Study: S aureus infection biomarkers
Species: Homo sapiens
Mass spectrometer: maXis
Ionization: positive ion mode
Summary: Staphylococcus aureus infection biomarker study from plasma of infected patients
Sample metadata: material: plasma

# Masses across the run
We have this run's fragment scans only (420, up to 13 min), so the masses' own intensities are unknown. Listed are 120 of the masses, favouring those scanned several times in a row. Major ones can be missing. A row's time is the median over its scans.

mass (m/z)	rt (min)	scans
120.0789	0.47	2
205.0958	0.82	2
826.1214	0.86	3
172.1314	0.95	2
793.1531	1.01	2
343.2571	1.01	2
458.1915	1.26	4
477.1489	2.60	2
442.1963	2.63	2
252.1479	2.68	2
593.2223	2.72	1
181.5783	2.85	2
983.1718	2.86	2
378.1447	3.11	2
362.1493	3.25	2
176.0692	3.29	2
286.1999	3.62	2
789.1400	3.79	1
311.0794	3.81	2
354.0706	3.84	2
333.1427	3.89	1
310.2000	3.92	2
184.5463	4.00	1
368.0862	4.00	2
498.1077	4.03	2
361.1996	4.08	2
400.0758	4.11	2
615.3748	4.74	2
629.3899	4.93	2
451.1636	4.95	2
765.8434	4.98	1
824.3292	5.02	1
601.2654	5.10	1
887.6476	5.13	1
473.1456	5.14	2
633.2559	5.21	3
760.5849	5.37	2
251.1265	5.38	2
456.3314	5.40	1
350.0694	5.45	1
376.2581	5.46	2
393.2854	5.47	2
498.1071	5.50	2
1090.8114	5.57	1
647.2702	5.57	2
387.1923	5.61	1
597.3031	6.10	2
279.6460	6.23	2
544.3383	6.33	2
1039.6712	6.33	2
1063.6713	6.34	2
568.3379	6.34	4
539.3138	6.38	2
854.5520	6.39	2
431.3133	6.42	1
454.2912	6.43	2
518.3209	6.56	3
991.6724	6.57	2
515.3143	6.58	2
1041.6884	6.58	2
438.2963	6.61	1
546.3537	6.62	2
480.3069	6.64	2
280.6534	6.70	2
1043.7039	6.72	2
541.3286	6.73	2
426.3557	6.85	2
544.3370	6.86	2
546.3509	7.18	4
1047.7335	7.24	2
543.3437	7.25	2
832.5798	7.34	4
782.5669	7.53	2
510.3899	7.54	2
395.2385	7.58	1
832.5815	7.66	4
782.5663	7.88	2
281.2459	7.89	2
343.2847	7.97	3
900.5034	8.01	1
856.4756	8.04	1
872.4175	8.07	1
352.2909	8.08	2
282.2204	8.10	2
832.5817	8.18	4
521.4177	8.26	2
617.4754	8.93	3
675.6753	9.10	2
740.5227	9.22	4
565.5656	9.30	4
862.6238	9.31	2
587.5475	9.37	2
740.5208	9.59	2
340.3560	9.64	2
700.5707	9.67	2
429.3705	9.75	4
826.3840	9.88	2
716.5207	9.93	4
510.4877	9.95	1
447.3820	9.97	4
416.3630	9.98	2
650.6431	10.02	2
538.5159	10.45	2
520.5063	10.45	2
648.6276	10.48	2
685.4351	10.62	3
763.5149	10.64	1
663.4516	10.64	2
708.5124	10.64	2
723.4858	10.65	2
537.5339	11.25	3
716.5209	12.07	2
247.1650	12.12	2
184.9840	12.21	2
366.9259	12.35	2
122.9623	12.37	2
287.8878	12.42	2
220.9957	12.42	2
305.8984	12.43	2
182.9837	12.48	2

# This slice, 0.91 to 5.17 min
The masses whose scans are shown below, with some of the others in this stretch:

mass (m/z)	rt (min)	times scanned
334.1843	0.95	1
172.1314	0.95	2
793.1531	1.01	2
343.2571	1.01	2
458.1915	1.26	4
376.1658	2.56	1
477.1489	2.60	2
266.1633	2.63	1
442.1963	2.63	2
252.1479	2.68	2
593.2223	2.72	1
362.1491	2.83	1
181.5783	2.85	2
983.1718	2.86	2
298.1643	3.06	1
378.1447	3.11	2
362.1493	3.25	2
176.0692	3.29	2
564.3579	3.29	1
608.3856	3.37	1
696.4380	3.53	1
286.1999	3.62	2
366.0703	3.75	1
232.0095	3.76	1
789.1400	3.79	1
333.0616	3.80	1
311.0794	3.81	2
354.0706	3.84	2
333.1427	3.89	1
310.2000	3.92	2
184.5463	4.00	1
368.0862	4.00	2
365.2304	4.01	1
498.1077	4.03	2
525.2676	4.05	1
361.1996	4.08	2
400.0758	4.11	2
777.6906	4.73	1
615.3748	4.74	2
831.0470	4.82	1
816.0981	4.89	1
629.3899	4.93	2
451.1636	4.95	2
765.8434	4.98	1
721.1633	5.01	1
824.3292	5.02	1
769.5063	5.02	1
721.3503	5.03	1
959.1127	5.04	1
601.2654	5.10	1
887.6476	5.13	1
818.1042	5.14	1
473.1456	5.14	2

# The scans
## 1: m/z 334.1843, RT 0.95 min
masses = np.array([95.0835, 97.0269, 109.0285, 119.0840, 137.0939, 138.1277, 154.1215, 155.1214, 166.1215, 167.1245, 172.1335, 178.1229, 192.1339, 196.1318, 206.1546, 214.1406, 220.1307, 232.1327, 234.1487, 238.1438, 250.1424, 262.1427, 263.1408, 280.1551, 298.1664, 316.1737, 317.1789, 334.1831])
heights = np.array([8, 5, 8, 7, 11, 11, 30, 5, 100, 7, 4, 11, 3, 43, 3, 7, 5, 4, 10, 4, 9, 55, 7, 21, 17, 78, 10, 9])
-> Ion C15H28NO7+, likely [M+H]+ of C15H27NO7; structure open.
Peaks: 334.1831 C15H28NO7+ (precursor) | 316.1737 C15H26NO6+ loss of H2O | 262.1427 C15H20NO3+ | 250.1424 C14H20NO3+ | 232.1327 C14H18NO2+ | 220.1307 C13H18NO2+ | 214.1406 C11H20NO3+ | 196.1318 C11H18NO2+ | 166.1215 C10H16NO+ | 154.1215 C9H16NO+ | 138.1277 C9H16N+ | 137.0939 C9H13O+ | 119.0840 C9H11+ | 109.0285 C6H5O2+ | 97.0269 C5H5O2+ | 95.0835 C7H11+

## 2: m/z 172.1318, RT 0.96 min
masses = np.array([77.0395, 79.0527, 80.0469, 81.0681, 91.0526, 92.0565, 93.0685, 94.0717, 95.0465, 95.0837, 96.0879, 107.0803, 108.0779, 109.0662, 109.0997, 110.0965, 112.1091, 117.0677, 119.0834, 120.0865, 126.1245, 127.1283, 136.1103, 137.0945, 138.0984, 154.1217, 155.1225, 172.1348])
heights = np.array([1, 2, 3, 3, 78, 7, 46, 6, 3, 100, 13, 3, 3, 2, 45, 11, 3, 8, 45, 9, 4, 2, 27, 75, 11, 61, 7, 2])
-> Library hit: gabapentin; C9H17NO2; [M+H]+; NCC1(CC(=O)O)CCCCC1. Class: Carboxylic acids and derivatives.
Peaks: 154.1217 C9H16NO+ loss of H2O | 137.0945 C9H13O+ loss of H2O + NH3 | 136.1103 C9H14N+ loss of 2 H2O | 119.0834 C9H11+ loss of 2 H2O + NH3 | 110.0965 C7H12N+ loss of C2H6O2 | 109.0997 C8H13+ loss of CH5NO2 | 95.0837 C7H11+ loss of C2H7NO2 | 93.0685 C7H9+ | 91.0526 C7H7+ | 81.0681 C6H9+ loss of C3H9NO2

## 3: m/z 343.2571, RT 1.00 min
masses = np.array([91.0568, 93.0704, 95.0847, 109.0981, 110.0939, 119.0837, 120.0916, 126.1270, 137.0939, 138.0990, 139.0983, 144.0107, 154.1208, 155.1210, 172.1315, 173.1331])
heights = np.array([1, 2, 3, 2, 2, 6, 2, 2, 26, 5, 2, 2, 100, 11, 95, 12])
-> Comes out with scan 2, and together they fit one molecule, C9H17NO2, as [M+H]+ there and [2M+H]+ here. The ion is then C18H35N2O4+.
Peaks: 172.1315 C9H18NO2+ | 154.1208 C9H16NO+ | 137.0939 C9H13O+ | 119.0837 C9H11+

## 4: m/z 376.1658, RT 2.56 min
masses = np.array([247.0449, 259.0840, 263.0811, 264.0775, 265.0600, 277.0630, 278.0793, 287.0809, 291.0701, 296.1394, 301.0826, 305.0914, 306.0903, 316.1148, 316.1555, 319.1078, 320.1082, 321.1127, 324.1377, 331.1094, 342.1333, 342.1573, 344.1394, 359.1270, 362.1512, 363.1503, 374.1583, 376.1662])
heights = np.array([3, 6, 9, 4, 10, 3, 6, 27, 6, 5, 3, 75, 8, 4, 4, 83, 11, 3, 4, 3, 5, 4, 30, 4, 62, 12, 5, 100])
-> Ion C19H23FN3O4+, likely [M+H]+ of C19H22FN3O4; structure open. Likely class: Quinolines and derivatives.
Structure candidates for C19H22FN3O4 [M+H]+, most likely first: Ofloxacin methyl ester, COC(=O)c1cn2c3c(c(N4CCN(C)CC4)c(F)cc3c1=O)OCC2C (34%) | Gatifloxacin, COc1c(N2CCNC(C)C2)c(F)cc2c(=O)c(C(=O)O)cn(C3CC3)c12 (5%) | COC(=O)c1cn(C2CC2)c2c(O)c(N3CCNC(C)C3)c(F)cc2c1=O (in silico) (4%) | not listed (57%)
Peaks: 376.1662 C19H23FN3O4+ (precursor) | 344.1394 C18H19FN3O3+ loss of CH4O | 319.1078 C16H16FN2O4+ loss of C3H7N | 305.0914 C15H14FN2O4+ loss of C4H9N | 287.0809 C15H12FN2O3+ loss of C4H11NO | 278.0793 C14H13FNO4+ loss of C5H10N2 | 265.0600 C12H10FN2O4+

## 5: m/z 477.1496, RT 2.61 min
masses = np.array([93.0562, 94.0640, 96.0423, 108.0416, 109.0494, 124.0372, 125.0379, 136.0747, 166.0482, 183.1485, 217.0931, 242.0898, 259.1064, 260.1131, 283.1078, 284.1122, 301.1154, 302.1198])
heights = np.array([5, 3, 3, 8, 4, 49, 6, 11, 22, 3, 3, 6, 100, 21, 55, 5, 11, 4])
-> Ion C22H25N2O10+, likely [M+H]+ of C22H24N2O10; structure open.
Peaks: 301.1154 C16H17N2O4+ | 283.1078 C21H15O+ | 260.1131 C14H16N2O3+• | 259.1064 C14H15N2O3+ | 166.0482 C8H8NO3+ | 136.0747 C8H10NO+ | 124.0372 C6H6NO2+

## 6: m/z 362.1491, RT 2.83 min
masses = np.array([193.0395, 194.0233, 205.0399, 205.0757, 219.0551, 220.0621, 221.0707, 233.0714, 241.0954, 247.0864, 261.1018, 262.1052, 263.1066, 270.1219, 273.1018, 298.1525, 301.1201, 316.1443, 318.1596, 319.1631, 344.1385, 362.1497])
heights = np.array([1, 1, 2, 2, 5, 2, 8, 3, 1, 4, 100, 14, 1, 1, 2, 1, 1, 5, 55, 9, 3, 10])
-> C18H20FN3O4, seen as [M+H]+. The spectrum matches Levofloxacin, c12cc(F)c(N3CCN(C)CC3)c3c1n(cc(C(=O)O)c2=O)C(C)CO3 (MSI level 2). (Organoheterocyclic compounds / Quinolines and derivatives).
Peaks: 362.1497 C18H21FN3O4+ (precursor) | 344.1385 C18H19FN3O3+ loss of H2O | 318.1596 C17H21FN3O2+ loss of CO2 | 316.1443 C17H19FN3O2+ loss of CH2O2 | 247.0864 C13H12FN2O2+ | 233.0714 C12H10FN2O2+ | 221.0707 C11H10FN2O2+ | 219.0551 C11H8FN2O2+ | 205.0757 C11H10FN2O+ | 205.0399 C10H6FN2O2+ | 193.0395 C9H6FN2O2+

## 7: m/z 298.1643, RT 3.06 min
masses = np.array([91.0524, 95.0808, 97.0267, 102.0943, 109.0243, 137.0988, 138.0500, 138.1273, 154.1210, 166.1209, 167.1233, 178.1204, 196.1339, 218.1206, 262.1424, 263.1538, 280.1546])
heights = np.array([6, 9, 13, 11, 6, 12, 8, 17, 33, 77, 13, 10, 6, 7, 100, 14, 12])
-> The ion is C15H24NO5+.
Peaks: 262.1424 C15H20NO3+ loss of 2 H2O | 178.1204 C11H16NO+ | 166.1209 C10H16NO+ | 154.1210 C9H16NO+ | 138.1273 C9H16N+ | 97.0267 C5H5O2+ | 91.0524 C7H7+

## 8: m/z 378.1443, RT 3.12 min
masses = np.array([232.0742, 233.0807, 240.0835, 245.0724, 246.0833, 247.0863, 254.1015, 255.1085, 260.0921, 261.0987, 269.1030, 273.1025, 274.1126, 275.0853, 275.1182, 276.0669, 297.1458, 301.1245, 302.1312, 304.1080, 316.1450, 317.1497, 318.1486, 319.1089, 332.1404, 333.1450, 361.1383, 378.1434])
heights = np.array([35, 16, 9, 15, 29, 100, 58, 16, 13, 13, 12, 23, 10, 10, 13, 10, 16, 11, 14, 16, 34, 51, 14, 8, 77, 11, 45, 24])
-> Neutral formula C18H20FN3O5 ([M+H]+); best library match Levofloxacin N-oxide, SMILES CC1COc2c(N3CC[N+](C)([O-])CC3)c(F)cc3c(=O)c(C(=O)O)cn1c23.
Peaks: 378.1434 C18H21FN3O5+ (precursor) | 361.1383 C18H20FN3O4+• | 317.1497 C17H20FN3O2+• | 316.1450 C17H19FN3O2+ loss of CH2O3 | 276.0669 C17H9FN2O+• | 275.1182 C15H16FN2O2+ | 273.1025 C15H14FN2O2+ | 261.0987 C17H13N2O+ | 255.1085 C12H17NO5+• | 254.1015 C12H16NO5+ | 246.0833 C12H12N3O3+ | 240.0835 C11H14NO5+ | 233.0807 C10H14FO5+

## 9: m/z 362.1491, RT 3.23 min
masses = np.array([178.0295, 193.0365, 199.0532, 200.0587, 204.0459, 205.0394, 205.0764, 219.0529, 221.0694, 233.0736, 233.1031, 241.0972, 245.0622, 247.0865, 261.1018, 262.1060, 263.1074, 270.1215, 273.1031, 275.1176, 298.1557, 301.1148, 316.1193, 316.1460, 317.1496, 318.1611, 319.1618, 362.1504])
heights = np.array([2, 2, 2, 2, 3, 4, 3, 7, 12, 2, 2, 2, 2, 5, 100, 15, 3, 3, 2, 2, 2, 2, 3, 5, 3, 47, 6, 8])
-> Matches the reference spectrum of Levofloxacin. Formula C18H20FN3O4, ion [M+H]+, structure CC1COc2c(N3CCN(C)CC3)c(F)cc3c(=O)c(C(=O)O)cn1c23. Compound class: Organoheterocyclic compounds / Quinolines and derivatives.
Peaks: 362.1504 C18H21FN3O4+ (precursor) | 247.0865 C13H12FN2O2+ | 241.0972 C11H14FN2O3+ | 233.0736 C17H10F+ | 221.0694 C11H10FN2O2+ | 219.0529 C11H8FN2O2+ | 205.0764 C11H10FN2O+ | 205.0394 C10H6FN2O2+ | 200.0587 C11H7FN3+ | 178.0295 C9H5FNO2+

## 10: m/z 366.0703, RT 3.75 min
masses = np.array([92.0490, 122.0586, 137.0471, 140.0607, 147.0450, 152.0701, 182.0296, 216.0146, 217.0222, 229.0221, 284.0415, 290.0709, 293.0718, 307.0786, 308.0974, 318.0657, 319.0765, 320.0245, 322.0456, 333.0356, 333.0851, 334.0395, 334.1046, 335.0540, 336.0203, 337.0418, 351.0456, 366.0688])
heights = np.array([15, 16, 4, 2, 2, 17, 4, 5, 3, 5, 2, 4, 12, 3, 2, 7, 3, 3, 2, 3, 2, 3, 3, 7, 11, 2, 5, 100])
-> The ion is C16H14F2N3O3S+. Likely class: Benzimidazoles. This scan alone may not settle the call.
Peaks: 366.0688 C16H14F2N3O3S+ (precursor) | 351.0456 C15H11F2N3O3S+• | 337.0418 C15H11F2N2O3S+ loss of CH3N | 336.0203 C14H8F2N3O3S+ loss of C2H6 | 333.0356 C15H9F2N3O2S+• | 319.0765 C15H14FN3O2S+• | 318.0657 C15H10F2N3O3+ loss of CH4S | 290.0709 C14H10F2N3O2+ loss of C2H4OS | 284.0415 C12H10F2N2O2S+• | 122.0586 C7H8NO+

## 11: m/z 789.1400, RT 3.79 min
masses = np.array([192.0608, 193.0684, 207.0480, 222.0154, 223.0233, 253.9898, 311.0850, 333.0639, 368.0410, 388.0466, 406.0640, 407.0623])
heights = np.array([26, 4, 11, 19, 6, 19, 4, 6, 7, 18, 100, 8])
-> The ion is C32H30F4N6NaO8S2+. Likely class: Benzimidazoles.

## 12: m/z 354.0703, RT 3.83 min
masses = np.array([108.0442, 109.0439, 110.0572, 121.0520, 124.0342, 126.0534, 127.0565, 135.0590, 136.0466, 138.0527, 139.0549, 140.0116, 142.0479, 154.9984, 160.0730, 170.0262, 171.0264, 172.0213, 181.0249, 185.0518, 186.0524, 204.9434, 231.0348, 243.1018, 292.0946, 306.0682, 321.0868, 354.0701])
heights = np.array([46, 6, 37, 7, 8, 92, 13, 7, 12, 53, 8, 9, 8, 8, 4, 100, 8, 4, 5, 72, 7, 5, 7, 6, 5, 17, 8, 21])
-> Formula C15H13F2N3O3S, ion [M+H]+. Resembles 4'-O-Demethyl pantoprazole sulfide (COc1c(CSc2nc3ccc(OC(F)F)cc3[nH]2)[nH]ccc1=O) but not peak for peak; possibly an isomer.
Peaks: 354.0701 C15H14F2N3O3S+ (precursor) | 231.0348 C12H5F2N2O+ | 138.0527 C7H8NO2+ | 135.0590 C9H8F+ | 126.0534 C6H8NO2+

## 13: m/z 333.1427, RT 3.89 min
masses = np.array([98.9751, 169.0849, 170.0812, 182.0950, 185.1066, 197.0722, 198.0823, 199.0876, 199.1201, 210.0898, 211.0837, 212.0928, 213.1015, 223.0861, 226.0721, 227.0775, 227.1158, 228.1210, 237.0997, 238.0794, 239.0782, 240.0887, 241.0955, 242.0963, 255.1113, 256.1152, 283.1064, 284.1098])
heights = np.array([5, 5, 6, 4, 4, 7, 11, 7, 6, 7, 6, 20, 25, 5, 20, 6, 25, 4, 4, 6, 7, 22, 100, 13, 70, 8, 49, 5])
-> Ion C17H21N2O5+, likely [M+H]+ of C17H20N2O5; structure open.
Peaks: 283.1064 C16H15N2O3+ | 255.1113 C15H15N2O2+ loss of C2H6O3 | 241.0955 C14H13N2O2+ loss of C3H8O3 | 240.0887 C14H12N2O2+• | 239.0782 C14H11N2O2+ | 227.1158 C14H15N2O+ | 226.0721 C13H10N2O2+• | 223.0861 C14H11N2O+ | 213.1015 C13H13N2O+ | 212.0928 C13H12N2O+• | 211.0837 C13H11N2O+ | 210.0898 C14H12NO+ | 199.1201 C13H15N2+ | 182.0950 C13H12N+ | 169.0849 C9H13O3+

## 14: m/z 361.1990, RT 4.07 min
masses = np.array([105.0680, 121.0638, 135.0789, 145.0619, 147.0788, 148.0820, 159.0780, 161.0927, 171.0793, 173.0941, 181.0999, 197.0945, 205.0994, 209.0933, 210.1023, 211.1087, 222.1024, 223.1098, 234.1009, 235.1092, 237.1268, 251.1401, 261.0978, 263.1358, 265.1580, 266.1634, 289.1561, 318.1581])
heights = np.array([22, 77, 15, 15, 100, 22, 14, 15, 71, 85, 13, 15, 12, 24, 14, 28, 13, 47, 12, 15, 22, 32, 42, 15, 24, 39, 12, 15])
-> [M+H]+ of C21H28O5. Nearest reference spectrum prednisolone, CC12C=CC(=O)C=C1CCC1C2C(O)CC2(C)C1CCC2(O)C(=O)CO; the fit is partial, so an isomer is as likely. (Lipids and lipid-like molecules / Steroids and steroid derivatives).
Peaks: 289.1561 C21H21O+ | 266.1634 C19H22O+• | 265.1580 C19H21O+ | 251.1401 C18H19O+ | 211.1087 C15H15O+ | 210.1023 C15H14O+• | 197.0945 C14H13O+ | 173.0941 C12H13O+ | 171.0793 C12H11O+ | 159.0780 C11H11O+ | 147.0788 C10H11O+ | 135.0789 C9H11O+ | 121.0638 C8H9O+ | 105.0680 C8H9+

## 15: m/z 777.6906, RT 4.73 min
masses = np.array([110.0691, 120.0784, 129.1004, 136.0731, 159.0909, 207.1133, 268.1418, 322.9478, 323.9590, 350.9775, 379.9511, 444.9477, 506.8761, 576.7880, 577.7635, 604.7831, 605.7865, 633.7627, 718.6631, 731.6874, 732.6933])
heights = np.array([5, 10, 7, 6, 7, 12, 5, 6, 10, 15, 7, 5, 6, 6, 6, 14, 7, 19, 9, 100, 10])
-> The ion is C47H94NaO6+. Likely class: Carboxylic acids and derivatives.
Peaks: 731.6874 C46H92NaO4+ loss of CH2O2

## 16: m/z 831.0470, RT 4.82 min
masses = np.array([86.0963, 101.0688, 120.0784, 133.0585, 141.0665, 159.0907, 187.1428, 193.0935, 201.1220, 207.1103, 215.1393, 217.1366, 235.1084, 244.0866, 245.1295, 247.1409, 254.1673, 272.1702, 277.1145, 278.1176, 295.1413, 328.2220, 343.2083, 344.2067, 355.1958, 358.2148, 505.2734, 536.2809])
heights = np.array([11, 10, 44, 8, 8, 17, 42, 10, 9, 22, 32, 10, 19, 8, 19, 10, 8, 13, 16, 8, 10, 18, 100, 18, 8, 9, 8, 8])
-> By mass alone: 101.0688 C4H9N2O+, 86.0963 C5H12N+.

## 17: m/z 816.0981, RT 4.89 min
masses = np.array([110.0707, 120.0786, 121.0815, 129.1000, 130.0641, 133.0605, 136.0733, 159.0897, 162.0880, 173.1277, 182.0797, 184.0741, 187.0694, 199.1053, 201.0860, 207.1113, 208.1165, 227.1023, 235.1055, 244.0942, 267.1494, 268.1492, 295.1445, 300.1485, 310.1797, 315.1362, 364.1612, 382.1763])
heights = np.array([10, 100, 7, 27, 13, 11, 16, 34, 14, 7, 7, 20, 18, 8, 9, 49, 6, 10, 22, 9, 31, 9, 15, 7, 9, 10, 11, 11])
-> By mass alone: 159.0897 C10H11N2+, 130.0641 C9H8N+.

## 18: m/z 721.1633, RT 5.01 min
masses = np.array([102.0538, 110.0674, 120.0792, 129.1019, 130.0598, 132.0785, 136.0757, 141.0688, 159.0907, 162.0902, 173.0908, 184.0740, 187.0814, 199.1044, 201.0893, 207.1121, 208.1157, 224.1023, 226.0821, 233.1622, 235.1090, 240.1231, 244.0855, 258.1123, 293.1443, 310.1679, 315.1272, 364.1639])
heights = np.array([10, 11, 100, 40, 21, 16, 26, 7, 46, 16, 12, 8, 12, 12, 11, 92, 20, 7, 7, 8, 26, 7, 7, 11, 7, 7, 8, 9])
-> By mass alone: 141.0688 C11H9+, 129.1019 C6H13N2O+, 120.0792 C8H10N+, 102.0538 C4H8NO2+.

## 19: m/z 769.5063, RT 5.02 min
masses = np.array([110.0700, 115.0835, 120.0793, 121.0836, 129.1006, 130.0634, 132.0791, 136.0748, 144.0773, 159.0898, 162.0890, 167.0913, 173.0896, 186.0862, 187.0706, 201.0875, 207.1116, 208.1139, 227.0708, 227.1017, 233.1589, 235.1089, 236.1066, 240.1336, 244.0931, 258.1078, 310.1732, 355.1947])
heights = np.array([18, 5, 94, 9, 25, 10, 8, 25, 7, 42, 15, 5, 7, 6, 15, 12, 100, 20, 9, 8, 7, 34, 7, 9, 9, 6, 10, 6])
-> By mass alone: 159.0898 C10H11N2+, 132.0791 C9H10N+, 120.0793 C8H10N+.

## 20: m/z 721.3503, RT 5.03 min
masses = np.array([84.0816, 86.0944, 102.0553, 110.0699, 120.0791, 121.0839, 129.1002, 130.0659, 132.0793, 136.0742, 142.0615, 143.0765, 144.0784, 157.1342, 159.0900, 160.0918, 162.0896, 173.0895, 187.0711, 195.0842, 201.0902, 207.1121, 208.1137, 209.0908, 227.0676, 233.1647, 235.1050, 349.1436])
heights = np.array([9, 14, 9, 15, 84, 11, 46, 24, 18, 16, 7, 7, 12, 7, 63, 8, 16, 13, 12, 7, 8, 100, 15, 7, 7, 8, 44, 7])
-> By mass alone: 159.0900 C10H11N2+, 132.0793 C9H10N+, 86.0944 C5H12N+.

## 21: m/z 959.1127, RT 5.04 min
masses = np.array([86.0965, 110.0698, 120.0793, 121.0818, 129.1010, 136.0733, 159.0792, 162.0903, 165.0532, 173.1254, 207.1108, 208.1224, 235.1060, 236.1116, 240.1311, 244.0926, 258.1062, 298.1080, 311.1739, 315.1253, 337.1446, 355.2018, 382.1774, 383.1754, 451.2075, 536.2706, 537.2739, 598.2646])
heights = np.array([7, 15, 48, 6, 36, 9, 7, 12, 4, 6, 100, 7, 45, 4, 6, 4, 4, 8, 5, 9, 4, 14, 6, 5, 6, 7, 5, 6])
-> By mass alone: 120.0793 C8H10N+, 86.0965 C5H12N+.

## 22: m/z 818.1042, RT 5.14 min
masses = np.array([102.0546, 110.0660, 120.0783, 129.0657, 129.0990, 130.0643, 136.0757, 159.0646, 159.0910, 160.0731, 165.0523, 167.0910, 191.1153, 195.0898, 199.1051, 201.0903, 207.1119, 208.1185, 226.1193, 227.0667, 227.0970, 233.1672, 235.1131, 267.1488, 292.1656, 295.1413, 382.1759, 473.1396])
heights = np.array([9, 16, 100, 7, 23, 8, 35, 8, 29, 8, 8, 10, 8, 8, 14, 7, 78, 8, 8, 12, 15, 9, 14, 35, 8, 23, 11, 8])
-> By mass alone: 136.0757 C8H10NO+, 130.0643 C9H8N+, 102.0546 C4H8NO2+.

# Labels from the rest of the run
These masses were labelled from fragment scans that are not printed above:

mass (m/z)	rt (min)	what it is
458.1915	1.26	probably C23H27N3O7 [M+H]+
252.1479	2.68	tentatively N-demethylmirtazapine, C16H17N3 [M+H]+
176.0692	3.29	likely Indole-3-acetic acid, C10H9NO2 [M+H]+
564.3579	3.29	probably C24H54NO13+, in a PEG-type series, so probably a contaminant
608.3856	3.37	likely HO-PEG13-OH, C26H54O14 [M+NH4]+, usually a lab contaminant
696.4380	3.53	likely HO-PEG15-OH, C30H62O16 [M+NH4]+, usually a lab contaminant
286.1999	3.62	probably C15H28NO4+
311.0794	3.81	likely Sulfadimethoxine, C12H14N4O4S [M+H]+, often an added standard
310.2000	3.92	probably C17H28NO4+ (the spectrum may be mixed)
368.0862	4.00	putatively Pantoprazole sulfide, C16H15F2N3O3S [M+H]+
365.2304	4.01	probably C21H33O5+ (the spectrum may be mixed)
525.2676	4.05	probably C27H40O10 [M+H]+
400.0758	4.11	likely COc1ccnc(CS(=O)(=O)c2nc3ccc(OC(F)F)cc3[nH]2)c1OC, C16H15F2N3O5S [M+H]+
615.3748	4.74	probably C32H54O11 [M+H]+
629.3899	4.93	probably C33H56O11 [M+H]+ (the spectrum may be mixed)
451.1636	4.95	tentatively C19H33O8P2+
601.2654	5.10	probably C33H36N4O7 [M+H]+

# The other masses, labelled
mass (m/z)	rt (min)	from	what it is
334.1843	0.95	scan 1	probably C15H27NO7 [M+H]+
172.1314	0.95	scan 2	putatively gabapentin, C9H17NO2 [M+H]+
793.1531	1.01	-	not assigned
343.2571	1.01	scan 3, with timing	probably [2M+H]+ of the molecule that gives 172.1314 (putatively gabapentin)
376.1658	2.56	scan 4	probably C19H22FN3O4 [M+H]+
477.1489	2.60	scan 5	probably C22H24N2O10 [M+H]+
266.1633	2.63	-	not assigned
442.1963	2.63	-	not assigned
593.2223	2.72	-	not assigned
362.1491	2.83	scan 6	putatively Levofloxacin, C18H20FN3O4 [M+H]+
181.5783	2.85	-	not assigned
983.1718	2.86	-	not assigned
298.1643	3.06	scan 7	C15H24NO5+
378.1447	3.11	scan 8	putatively Levofloxacin N-oxide, C18H20FN3O5 [M+H]+
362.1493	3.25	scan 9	putatively Levofloxacin, C18H20FN3O4 [M+H]+
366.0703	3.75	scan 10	probably C16H14F2N3O3S+
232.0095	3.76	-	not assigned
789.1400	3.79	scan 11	C32H30F4N6NaO8S2+
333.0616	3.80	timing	probably [M+Na]+ of the molecule that gives 311.0794 (likely Sulfadimethoxine), often an added standard
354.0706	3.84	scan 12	tentatively 4'-O-Demethyl pantoprazole sulfide or an isomer, C15H13F2N3O3S [M+H]+
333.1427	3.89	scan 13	probably C17H20N2O5 [M+H]+
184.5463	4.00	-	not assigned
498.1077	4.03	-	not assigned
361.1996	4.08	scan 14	tentatively prednisolone or an isomer, C21H28O5 [M+H]+
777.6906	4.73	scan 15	C47H94NaO6+
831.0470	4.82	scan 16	not assigned
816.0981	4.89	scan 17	not assigned
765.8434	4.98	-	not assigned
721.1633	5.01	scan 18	not assigned
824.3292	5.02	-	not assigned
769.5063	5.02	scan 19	not assigned
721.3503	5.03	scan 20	not assigned
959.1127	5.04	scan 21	not assigned
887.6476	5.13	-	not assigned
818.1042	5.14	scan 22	not assigned
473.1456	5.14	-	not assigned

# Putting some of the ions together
- At 0.95 min, 2 masses probably come from one molecule, putatively gabapentin (C9H17NO2): 172.1314 [M+H]+ and 343.2571 [2M+H]+.
- At 3.81 min, 2 masses probably come from one molecule, likely Sulfadimethoxine (C12H14N4O4S), often an added standard: 311.0794 [M+H]+ and 333.0616 [M+Na]+.